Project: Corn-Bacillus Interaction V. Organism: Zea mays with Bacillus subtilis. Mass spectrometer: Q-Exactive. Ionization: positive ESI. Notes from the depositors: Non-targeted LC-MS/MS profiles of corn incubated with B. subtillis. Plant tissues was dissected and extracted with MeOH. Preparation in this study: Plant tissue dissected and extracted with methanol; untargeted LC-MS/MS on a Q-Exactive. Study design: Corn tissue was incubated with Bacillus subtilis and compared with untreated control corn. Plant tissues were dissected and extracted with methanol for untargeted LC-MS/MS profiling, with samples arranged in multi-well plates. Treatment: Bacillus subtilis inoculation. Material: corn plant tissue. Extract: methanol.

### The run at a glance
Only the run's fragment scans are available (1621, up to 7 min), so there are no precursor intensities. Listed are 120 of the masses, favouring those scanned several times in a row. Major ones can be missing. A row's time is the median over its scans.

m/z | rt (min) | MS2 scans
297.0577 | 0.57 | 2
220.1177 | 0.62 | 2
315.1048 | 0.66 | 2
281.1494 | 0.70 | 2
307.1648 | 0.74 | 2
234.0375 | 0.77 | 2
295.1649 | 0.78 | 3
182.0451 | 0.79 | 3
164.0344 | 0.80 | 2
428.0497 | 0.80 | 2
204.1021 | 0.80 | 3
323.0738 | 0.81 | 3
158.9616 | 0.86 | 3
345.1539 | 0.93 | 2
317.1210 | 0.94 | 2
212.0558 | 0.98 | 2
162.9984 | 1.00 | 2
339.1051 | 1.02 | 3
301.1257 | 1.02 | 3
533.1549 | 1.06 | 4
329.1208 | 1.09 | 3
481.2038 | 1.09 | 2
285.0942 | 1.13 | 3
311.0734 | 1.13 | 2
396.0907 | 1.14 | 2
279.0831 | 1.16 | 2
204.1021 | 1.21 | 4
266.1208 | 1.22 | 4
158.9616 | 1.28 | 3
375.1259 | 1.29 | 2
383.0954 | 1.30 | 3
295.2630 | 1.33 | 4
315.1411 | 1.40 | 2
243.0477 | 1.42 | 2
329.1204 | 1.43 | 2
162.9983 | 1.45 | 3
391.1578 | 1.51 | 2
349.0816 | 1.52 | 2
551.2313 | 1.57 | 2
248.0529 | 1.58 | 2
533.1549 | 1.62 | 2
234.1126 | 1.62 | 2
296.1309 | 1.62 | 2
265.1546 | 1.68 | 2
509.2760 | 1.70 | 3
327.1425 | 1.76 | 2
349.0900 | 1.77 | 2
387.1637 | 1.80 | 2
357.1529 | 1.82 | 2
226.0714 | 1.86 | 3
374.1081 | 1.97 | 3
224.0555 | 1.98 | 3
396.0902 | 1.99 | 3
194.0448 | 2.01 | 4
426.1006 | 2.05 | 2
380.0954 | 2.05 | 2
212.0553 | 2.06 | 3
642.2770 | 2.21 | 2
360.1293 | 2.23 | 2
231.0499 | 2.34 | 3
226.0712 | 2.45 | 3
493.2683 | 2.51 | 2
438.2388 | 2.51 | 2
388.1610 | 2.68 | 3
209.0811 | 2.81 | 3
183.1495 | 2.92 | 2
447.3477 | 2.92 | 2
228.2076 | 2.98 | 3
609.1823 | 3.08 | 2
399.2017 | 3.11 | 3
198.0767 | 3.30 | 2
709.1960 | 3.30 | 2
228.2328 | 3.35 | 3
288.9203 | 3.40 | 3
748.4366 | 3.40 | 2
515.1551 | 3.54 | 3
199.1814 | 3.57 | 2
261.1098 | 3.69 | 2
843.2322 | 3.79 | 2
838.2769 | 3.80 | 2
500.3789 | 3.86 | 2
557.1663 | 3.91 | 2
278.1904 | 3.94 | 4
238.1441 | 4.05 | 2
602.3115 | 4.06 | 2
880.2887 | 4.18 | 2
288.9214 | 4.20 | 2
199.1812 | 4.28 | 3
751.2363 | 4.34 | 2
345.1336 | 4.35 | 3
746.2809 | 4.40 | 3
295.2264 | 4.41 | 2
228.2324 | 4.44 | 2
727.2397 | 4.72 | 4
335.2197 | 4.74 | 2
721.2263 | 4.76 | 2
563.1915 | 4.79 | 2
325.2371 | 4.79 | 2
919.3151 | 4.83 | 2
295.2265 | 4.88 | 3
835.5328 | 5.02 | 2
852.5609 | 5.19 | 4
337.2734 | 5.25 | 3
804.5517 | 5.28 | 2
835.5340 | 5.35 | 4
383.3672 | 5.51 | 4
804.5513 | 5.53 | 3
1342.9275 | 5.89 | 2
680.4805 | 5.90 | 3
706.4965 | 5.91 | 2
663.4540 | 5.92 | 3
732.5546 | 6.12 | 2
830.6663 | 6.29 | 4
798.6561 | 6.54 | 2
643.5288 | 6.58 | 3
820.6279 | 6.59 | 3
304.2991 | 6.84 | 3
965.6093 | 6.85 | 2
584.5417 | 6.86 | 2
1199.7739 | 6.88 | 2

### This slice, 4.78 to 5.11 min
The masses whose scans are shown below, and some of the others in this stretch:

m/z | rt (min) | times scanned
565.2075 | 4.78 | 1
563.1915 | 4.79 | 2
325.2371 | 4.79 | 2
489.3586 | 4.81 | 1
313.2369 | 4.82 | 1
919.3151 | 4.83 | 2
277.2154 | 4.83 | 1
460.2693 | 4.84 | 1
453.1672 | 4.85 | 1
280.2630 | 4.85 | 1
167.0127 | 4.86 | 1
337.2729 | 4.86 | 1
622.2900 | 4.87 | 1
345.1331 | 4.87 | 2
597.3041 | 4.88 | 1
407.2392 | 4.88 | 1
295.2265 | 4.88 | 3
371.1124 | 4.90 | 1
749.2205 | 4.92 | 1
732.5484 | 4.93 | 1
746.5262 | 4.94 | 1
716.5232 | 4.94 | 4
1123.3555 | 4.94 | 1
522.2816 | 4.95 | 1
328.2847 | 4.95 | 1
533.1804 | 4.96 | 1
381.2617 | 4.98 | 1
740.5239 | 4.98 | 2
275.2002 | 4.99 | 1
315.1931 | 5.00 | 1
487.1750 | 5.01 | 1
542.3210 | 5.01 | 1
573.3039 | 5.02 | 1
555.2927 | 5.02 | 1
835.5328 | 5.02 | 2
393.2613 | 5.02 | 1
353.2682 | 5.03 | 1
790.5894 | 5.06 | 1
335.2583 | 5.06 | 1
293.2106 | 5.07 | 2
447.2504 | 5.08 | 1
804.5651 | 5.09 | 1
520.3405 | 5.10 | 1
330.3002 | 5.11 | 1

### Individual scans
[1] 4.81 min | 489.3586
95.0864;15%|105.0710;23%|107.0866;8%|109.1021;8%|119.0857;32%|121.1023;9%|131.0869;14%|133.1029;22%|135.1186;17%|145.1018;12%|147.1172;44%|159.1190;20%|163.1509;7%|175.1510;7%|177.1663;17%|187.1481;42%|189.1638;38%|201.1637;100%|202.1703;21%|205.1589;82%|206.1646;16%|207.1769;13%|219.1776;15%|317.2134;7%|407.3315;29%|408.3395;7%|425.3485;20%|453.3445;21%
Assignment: euscaphic acid, CC1CCC2(C(=O)O)CCC3(C)C(=CCC4C5(C)CC(O)C(O)C(C)(C)C5CCC43C)C2C1(C)O or a close isomer (C30H48O5, [M+H]+). Class: Prenol lipids.
Chance of each structure for C30H48O5 [M+H]+: euscaphic acid, CC1CCC2(C(=O)O)CCC3(C)C(=CCC4C5(C)CC(O)C(O)C(C)(C)C5CCC43C)C2C1(C)O 0.49; arjunic acid, CC1(C)CCC2(C(=O)O)CCC3(C)C(=CCC4C5(C)CC(O)C(O)C(C)(C)C5CCC43C)C2C1O 0.07; CC(C(=O)O)C1(O)CCC2C3=CCC4C5(C)CC(O)C(O)C(C)(C)C5CCC4(C)C3(C)CCC21C 0.04; CC1(C)CCC2(C(=O)O)CCC3(C)C(=CCC4C5(C)CC(O)C(O)C(C)(C)C5CCC43C)C2(O)C1 0.04; other 0.36
Peaks: 407.3315 = C29H43O+; 205.1589 = C14H21O+; 201.1637 = C15H21+; 189.1638 = C14H21+; 187.1481 = C14H19+; 147.1172 = C11H15+; 145.1018 = C11H13+; 119.0857 = C9H11+; 109.1021 = C8H13+; 95.0864 = C7H11+

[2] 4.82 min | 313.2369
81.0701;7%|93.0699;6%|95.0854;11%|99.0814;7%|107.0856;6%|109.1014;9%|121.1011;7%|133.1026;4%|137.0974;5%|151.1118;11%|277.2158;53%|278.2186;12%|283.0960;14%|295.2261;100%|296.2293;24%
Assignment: Likely formula C18H32O4 ([M+H]+, ion C18H33O4+).
Peaks: 295.2261 = C18H31O3+ (loss of H2O); 277.2158 = C18H29O2+ (loss of 2 H2O); 151.1118 = C10H15O+; 121.1011 = C9H13+; 109.1014 = C8H13+; 107.0856 = C8H11+; 99.0814 = C6H11O+; 95.0854 = C7H11+; 93.0699 = C7H9+; 81.0701 = C6H9+

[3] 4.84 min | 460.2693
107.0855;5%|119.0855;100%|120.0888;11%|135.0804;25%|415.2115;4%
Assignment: Likely formula C26H34O6 ([M+NH4]+, ion C26H38NO6+). A better scan would help confirm this.
Peaks: 415.2115 = C24H31O6+ (loss of C2H7N); 135.0804 = C9H11O+; 119.0855 = C9H11+; 107.0855 = C8H11+

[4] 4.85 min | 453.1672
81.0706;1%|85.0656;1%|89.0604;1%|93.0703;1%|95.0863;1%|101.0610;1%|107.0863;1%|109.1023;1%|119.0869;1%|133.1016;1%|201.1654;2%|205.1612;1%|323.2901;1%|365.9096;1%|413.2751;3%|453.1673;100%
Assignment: Best ion formula, uncertain: C24H30KO6+. A better scan would help confirm this.

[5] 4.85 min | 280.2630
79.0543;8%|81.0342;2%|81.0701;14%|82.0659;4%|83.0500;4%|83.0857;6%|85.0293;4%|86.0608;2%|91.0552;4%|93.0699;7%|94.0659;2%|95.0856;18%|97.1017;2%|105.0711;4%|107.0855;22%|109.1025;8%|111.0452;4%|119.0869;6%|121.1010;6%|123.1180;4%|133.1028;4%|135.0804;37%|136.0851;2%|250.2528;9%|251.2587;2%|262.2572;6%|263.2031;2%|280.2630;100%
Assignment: Best ion formula, uncertain: C18H34NO+. This ion alone may not settle the call.
Peaks: 280.2630 = precursor; 250.2528 = C17H32N+ (loss of CH2O); 135.0804 = C9H11O+; 121.1010 = C9H13+; 107.0855 = C8H11+; 97.1017 = C7H13+; 95.0856 = C7H11+; 94.0659 = C6H8N+; 93.0699 = C7H9+; 91.0552 = C7H7+; 86.0608 = C4H8NO+; 83.0857 = C6H11+; 83.0500 = C5H7O+; 82.0659 = C5H8N+; 81.0701 = C6H9+; 81.0342 = C5H5O+; 79.0543 = C6H7+

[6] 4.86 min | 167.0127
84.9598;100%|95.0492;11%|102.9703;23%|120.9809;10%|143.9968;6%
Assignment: Probably not a sample metabolite as such: calcium adduct ion, CaC5H7N2O2+.

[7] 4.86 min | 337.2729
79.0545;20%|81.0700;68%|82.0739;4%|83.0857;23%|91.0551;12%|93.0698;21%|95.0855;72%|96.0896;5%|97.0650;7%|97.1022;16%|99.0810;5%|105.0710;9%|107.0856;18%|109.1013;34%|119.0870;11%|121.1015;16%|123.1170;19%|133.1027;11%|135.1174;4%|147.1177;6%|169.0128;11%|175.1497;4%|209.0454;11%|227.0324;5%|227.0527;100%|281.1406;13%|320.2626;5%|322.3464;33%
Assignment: Fragments with one fitting formula: 147.1177 C11H15+, 123.1170 C9H15+, 121.1015 C9H13+, 109.1013 C8H13+, 107.0856 C8H11+, 97.0650 C6H9O+, 95.0855 C7H11+, 93.0698 C7H9+, 91.0551 C7H7+, 83.0857 C6H11+, 81.0700 C6H9+, 79.0545 C6H7+.

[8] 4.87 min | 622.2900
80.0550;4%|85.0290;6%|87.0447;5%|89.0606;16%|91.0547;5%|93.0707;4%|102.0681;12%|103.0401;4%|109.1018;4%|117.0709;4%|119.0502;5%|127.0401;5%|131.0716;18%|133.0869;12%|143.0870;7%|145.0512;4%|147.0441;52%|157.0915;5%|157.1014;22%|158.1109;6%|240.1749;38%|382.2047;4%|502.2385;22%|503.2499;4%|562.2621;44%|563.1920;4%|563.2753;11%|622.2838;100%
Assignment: Fragments with one fitting formula: 157.1014 C12H13+, 109.1018 C8H13+, 93.0707 C7H9+, 91.0547 C7H7+, 87.0447 C4H7O2+, 85.0290 C4H5O2+.

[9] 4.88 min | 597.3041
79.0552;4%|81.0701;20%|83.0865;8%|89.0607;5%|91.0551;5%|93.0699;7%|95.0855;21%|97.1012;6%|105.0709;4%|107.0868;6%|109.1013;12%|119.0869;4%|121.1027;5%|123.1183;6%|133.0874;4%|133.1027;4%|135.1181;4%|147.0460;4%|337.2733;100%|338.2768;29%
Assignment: A weak lead: LPI 18:2, C27H49O12P, [M+H]+. A better scan would help confirm this.
Peaks: 337.2733 = C21H37O3+; 109.1013 = C8H13+; 97.1012 = C7H13+; 95.0855 = C7H11+; 93.0699 = C7H9+; 91.0551 = C7H7+; 89.0607 = C4H9O2+; 83.0865 = C6H11+; 81.0701 = C6H9+; 79.0552 = C6H7+

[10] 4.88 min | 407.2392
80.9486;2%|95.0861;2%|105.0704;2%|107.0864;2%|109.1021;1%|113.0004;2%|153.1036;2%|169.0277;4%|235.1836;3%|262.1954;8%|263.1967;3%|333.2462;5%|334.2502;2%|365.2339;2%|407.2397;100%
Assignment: Best ion formula, uncertain: C21H36NaO6+. A better scan would help confirm this.

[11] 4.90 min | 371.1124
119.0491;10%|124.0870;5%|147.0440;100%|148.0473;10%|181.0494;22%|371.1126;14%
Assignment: Likely formula C20H18O7 ([M+H]+, ion C20H19O7+).
Chance of each structure for C20H18O7 [M+H]+: COc1cc(C=CC(=O)OC(=O)C=Cc2ccc(O)cc2)cc(OC)c1O 0.11; COc1cc(C=CC(=O)Oc2ccc(C=CC(=O)O)cc2)cc(OC)c1O (in silico) 0.05; COc1cc(C=CC(=O)O)cc(OC)c1OC(=O)C=Cc1ccc(O)cc1 (in silico) 0.03; other 0.81
Peaks: 371.1126 = precursor; 181.0494 = C9H9O4+; 147.0440 = C9H7O2+; 119.0491 = C8H7O+

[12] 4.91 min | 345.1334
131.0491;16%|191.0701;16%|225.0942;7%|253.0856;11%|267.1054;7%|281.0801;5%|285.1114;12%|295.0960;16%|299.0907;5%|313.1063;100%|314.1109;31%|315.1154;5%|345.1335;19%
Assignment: Composition C19H21O6+; not identified further.
Peaks: 345.1335 = precursor; 313.1063 = C18H17O5+ (loss of CH4O); 299.0907 = C17H15O5+ (loss of C2H6O); 295.0960 = C18H15O4+; 285.1114 = C17H17O4+ (loss of C2H4O2); 281.0801 = C17H13O4+; 253.0856 = C16H13O3+ (loss of C3H8O3); 191.0701 = C11H11O3+; 131.0491 = C9H7O+

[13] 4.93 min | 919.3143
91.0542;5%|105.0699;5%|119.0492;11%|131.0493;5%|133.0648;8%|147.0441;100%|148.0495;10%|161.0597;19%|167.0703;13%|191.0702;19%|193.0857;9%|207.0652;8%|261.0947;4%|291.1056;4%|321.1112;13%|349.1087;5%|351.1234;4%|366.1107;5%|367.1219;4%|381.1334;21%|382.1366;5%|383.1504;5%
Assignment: Fragments with one fitting formula: 105.0699 C8H9+, 91.0542 C7H7+.

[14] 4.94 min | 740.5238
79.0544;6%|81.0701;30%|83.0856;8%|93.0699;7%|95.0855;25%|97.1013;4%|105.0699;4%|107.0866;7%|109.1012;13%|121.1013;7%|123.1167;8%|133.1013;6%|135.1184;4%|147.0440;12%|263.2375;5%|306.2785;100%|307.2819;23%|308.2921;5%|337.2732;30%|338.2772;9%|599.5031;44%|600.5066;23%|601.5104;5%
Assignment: [M+H]+ of PE 36:4, C41H74NO8P (rule-based lipid annotation).
Peaks: 599.5031 = C39H67O4+; 337.2732 = C21H37O3+; 306.2785 = C20H36NO+; 263.2375 = C18H31O+; 147.0440 = C9H7O2+; 133.1013 = C10H13+; 123.1167 = C9H15+; 121.1013 = C9H13+; 109.1012 = C8H13+; 105.0699 = C8H9+; 97.1013 = C7H13+; 95.0855 = C7H11+; 93.0699 = C7H9+; 83.0856 = C6H11+; 81.0701 = C6H9+; 79.0544 = C6H7+

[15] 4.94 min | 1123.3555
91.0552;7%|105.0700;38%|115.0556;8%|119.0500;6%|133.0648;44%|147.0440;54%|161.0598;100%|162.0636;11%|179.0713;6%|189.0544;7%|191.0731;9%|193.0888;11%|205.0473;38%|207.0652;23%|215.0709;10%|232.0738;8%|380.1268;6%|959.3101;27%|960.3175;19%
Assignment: Best ion formula, uncertain: C60H60NaO20+.
Peaks: 215.0709 = C13H11O3+; 207.0652 = C11H11O4+; 205.0473 = C9H10NaO4+; 189.0544 = C11H9O3+; 161.0598 = C10H9O2+; 147.0440 = C9H7O2+; 133.0648 = C9H9O+; 119.0500 = C8H7O+; 105.0700 = C8H9+; 91.0552 = C7H7+

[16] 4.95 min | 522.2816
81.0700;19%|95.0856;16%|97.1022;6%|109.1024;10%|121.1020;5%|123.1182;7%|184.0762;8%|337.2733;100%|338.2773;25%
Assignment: Composition C24H45NO9P+; not identified further. Class: Glycerophospholipids.
Peaks: 337.2733 = C21H37O3+; 184.0762 = C12H10NO+; 121.1020 = C9H13+; 97.1022 = C7H13+; 95.0856 = C7H11+; 81.0700 = C6H9+

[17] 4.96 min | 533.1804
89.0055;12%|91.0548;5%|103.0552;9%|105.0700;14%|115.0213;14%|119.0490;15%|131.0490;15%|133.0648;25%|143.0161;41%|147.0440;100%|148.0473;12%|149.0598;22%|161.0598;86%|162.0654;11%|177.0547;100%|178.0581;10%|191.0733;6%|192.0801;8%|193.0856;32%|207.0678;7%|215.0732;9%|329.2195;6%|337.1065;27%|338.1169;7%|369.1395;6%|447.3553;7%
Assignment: Fragments with one fitting formula: 105.0700 C8H9+. Candidate ion formulas, none certain: C22H33N2O11S+ 0.17.

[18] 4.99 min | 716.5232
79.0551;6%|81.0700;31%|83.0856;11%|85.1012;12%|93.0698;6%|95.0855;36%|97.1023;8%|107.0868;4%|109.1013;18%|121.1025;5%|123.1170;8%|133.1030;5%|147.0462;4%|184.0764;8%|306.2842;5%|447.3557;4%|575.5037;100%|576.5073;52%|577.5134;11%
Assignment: Composition C39H75NO8P+; not identified further.
Peaks: 575.5037 = C37H67O4+; 184.0764 = C12H10NO+; 123.1170 = C9H15+; 109.1013 = C8H13+; 95.0855 = C7H11+; 93.0698 = C7H9+; 85.1012 = C6H13+; 83.0856 = C6H11+; 81.0700 = C6H9+; 79.0551 = C6H7+

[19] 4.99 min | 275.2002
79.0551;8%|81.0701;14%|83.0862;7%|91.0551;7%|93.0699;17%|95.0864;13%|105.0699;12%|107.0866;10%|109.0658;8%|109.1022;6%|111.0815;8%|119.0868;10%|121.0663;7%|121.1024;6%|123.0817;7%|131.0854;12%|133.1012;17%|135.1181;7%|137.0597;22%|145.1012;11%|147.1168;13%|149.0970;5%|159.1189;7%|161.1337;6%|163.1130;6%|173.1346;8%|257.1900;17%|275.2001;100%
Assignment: Composition C18H27O2+; not identified further.
Peaks: 275.2001 = precursor; 257.1900 = C18H25O+ (loss of H2O); 149.0970 = C10H13O+; 147.1168 = C11H15+; 145.1012 = C11H13+; 137.0597 = C8H9O2+; 133.1012 = C10H13+; 131.0854 = C10H11+; 105.0699 = C8H9+; 95.0864 = C7H11+; 93.0699 = C7H9+; 91.0551 = C7H7+; 83.0862 = C6H11+; 81.0701 = C6H9+; 79.0551 = C6H7+

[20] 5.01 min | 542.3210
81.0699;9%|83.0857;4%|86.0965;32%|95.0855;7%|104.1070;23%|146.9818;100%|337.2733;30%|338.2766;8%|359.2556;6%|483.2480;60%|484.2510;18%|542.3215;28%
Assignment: Likely formula C26H50NO7P ([M+Na]+, ion C26H50NNaO7P+). Class: Glycerophospholipids.
Peaks: 542.3215 = precursor; 483.2480 = C23H41NaO7P+ (loss of C3H9N); 359.2556 = C21H36NaO3+; 337.2733 = C21H37O3+; 146.9818 = C2H5NaO4P+; 104.1070 = C5H14NO+; 95.0855 = C7H11+; 86.0965 = C5H12N+; 83.0857 = C6H11+; 81.0699 = C6H9+

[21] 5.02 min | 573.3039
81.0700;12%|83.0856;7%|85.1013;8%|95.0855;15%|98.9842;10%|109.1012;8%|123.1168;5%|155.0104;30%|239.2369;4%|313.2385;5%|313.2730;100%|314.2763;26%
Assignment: Probably LPI 16:0, C25H49O12P, as [M+H]+.
Peaks: 313.2730 = C19H37O3+; 313.2385 = C18H33O4+; 239.2369 = C16H31O+; 155.0104 = C3H8O5P+; 123.1168 = C9H15+; 109.1012 = C8H13+; 98.9842 = H4O4P+; 95.0855 = C7H11+; 85.1013 = C6H13+; 83.0856 = C6H11+; 81.0700 = C6H9+

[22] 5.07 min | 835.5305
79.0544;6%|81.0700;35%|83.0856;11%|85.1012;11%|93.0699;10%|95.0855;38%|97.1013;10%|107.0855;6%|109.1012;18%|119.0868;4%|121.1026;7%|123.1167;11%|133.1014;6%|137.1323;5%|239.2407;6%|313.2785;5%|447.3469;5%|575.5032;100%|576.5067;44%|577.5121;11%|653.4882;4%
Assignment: Likely formula C43H79O13P ([M+H]+, ion C43H80O13P+).
Peaks: 653.4882 = C38H70O6P+; 575.5032 = C37H67O4+; 447.3469 = C28H47O4+; 137.1323 = C10H17+; 133.1014 = C10H13+; 123.1167 = C9H15+; 109.1012 = C8H13+; 107.0855 = C8H11+; 97.1013 = C7H13+; 95.0855 = C7H11+; 93.0699 = C7H9+; 85.1012 = C6H13+; 83.0856 = C6H11+; 81.0700 = C6H9+; 79.0544 = C6H7+

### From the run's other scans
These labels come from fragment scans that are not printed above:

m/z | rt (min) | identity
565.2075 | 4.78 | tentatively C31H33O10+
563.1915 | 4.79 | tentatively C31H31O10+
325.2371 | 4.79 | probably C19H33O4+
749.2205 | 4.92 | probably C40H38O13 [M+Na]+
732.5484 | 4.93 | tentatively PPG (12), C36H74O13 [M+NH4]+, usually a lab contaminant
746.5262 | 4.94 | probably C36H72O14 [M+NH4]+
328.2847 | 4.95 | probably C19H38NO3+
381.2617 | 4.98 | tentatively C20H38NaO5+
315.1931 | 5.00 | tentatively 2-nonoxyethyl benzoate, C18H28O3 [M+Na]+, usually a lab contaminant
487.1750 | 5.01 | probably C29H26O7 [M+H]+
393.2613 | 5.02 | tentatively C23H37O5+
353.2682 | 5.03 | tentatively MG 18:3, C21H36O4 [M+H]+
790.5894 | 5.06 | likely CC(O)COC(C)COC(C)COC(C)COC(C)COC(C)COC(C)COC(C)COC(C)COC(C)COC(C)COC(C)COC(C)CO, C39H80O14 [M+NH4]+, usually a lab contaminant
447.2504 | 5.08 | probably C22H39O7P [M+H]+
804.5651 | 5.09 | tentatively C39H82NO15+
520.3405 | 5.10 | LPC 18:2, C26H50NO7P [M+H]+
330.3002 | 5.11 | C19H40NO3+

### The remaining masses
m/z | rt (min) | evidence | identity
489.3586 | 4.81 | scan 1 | euscaphic acid or an isomer, C30H48O5 [M+H]+
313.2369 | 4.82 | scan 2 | probably C18H32O4 [M+H]+
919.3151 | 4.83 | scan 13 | unknown
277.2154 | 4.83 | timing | probably [M+H-2H2O]+ of the molecule that gives 313.2369 (C18H32O4)
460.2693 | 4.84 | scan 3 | probably C26H34O6 [M+NH4]+
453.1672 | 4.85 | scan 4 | tentatively C24H30KO6+
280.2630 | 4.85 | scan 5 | tentatively C18H34NO+
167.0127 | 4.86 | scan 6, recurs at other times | probably a calcium adduct ion (perhaps background, or a peak's tail)
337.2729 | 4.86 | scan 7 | unknown
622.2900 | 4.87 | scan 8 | unknown
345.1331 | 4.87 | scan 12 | C19H21O6+
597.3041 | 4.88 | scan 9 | tentatively LPI 18:2, C27H49O12P [M+H]+
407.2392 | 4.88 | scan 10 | tentatively C21H36NaO6+
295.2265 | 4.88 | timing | probably [M+H-H2O]+ of the molecule that gives 313.2369 (C18H32O4)
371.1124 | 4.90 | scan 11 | probably C20H18O7 [M+H]+
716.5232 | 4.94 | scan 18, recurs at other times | C39H75NO8P+ (perhaps background, or a peak's tail)
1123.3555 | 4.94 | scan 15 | tentatively C60H60NaO20+
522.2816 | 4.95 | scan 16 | C24H45NO9P+
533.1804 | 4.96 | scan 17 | unknown
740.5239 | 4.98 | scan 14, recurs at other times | PE 36:4, C41H74NO8P [M+H]+ (perhaps background, or a peak's tail)
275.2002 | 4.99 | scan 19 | C18H27O2+
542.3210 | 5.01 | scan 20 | probably C26H50NO7P [M+Na]+
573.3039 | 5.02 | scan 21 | likely LPI 16:0, C25H49O12P [M+H]+
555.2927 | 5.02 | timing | probably [M+H-H2O]+ of the molecule that gives 573.3039 (likely LPI 16:0)
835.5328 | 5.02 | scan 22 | probably C43H79O13P [M+H]+
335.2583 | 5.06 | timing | probably [M+H-H2O]+ of the molecule that gives 353.2682 (tentatively MG 18:3)
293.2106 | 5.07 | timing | probably [M+H]+ of the molecule that gives 315.1931 (tentatively 2-nonoxyethyl benzoate), usually a lab contaminant

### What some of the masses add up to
- At 4.82 min, 3 masses probably come from one molecule, C18H32O4: 313.2369 [M+H]+, 295.2265 [M+H-H2O]+ and 277.2154 [M+H-2H2O]+.
- At 5.00 min, 2 masses probably come from one molecule, tentatively 2-nonoxyethyl benzoate (C18H28O3), usually a lab contaminant: 315.1931 [M+Na]+ and 293.2106 [M+H]+.
- At 5.02 min, 2 masses probably come from one molecule, likely LPI 16:0 (C25H49O12P): 573.3039 [M+H]+ and 555.2927 [M+H-H2O]+.
- At 5.03 min, 2 masses probably come from one molecule, tentatively MG 18:3 (C21H36O4): 353.2682 [M+H]+ and 335.2583 [M+H-H2O]+.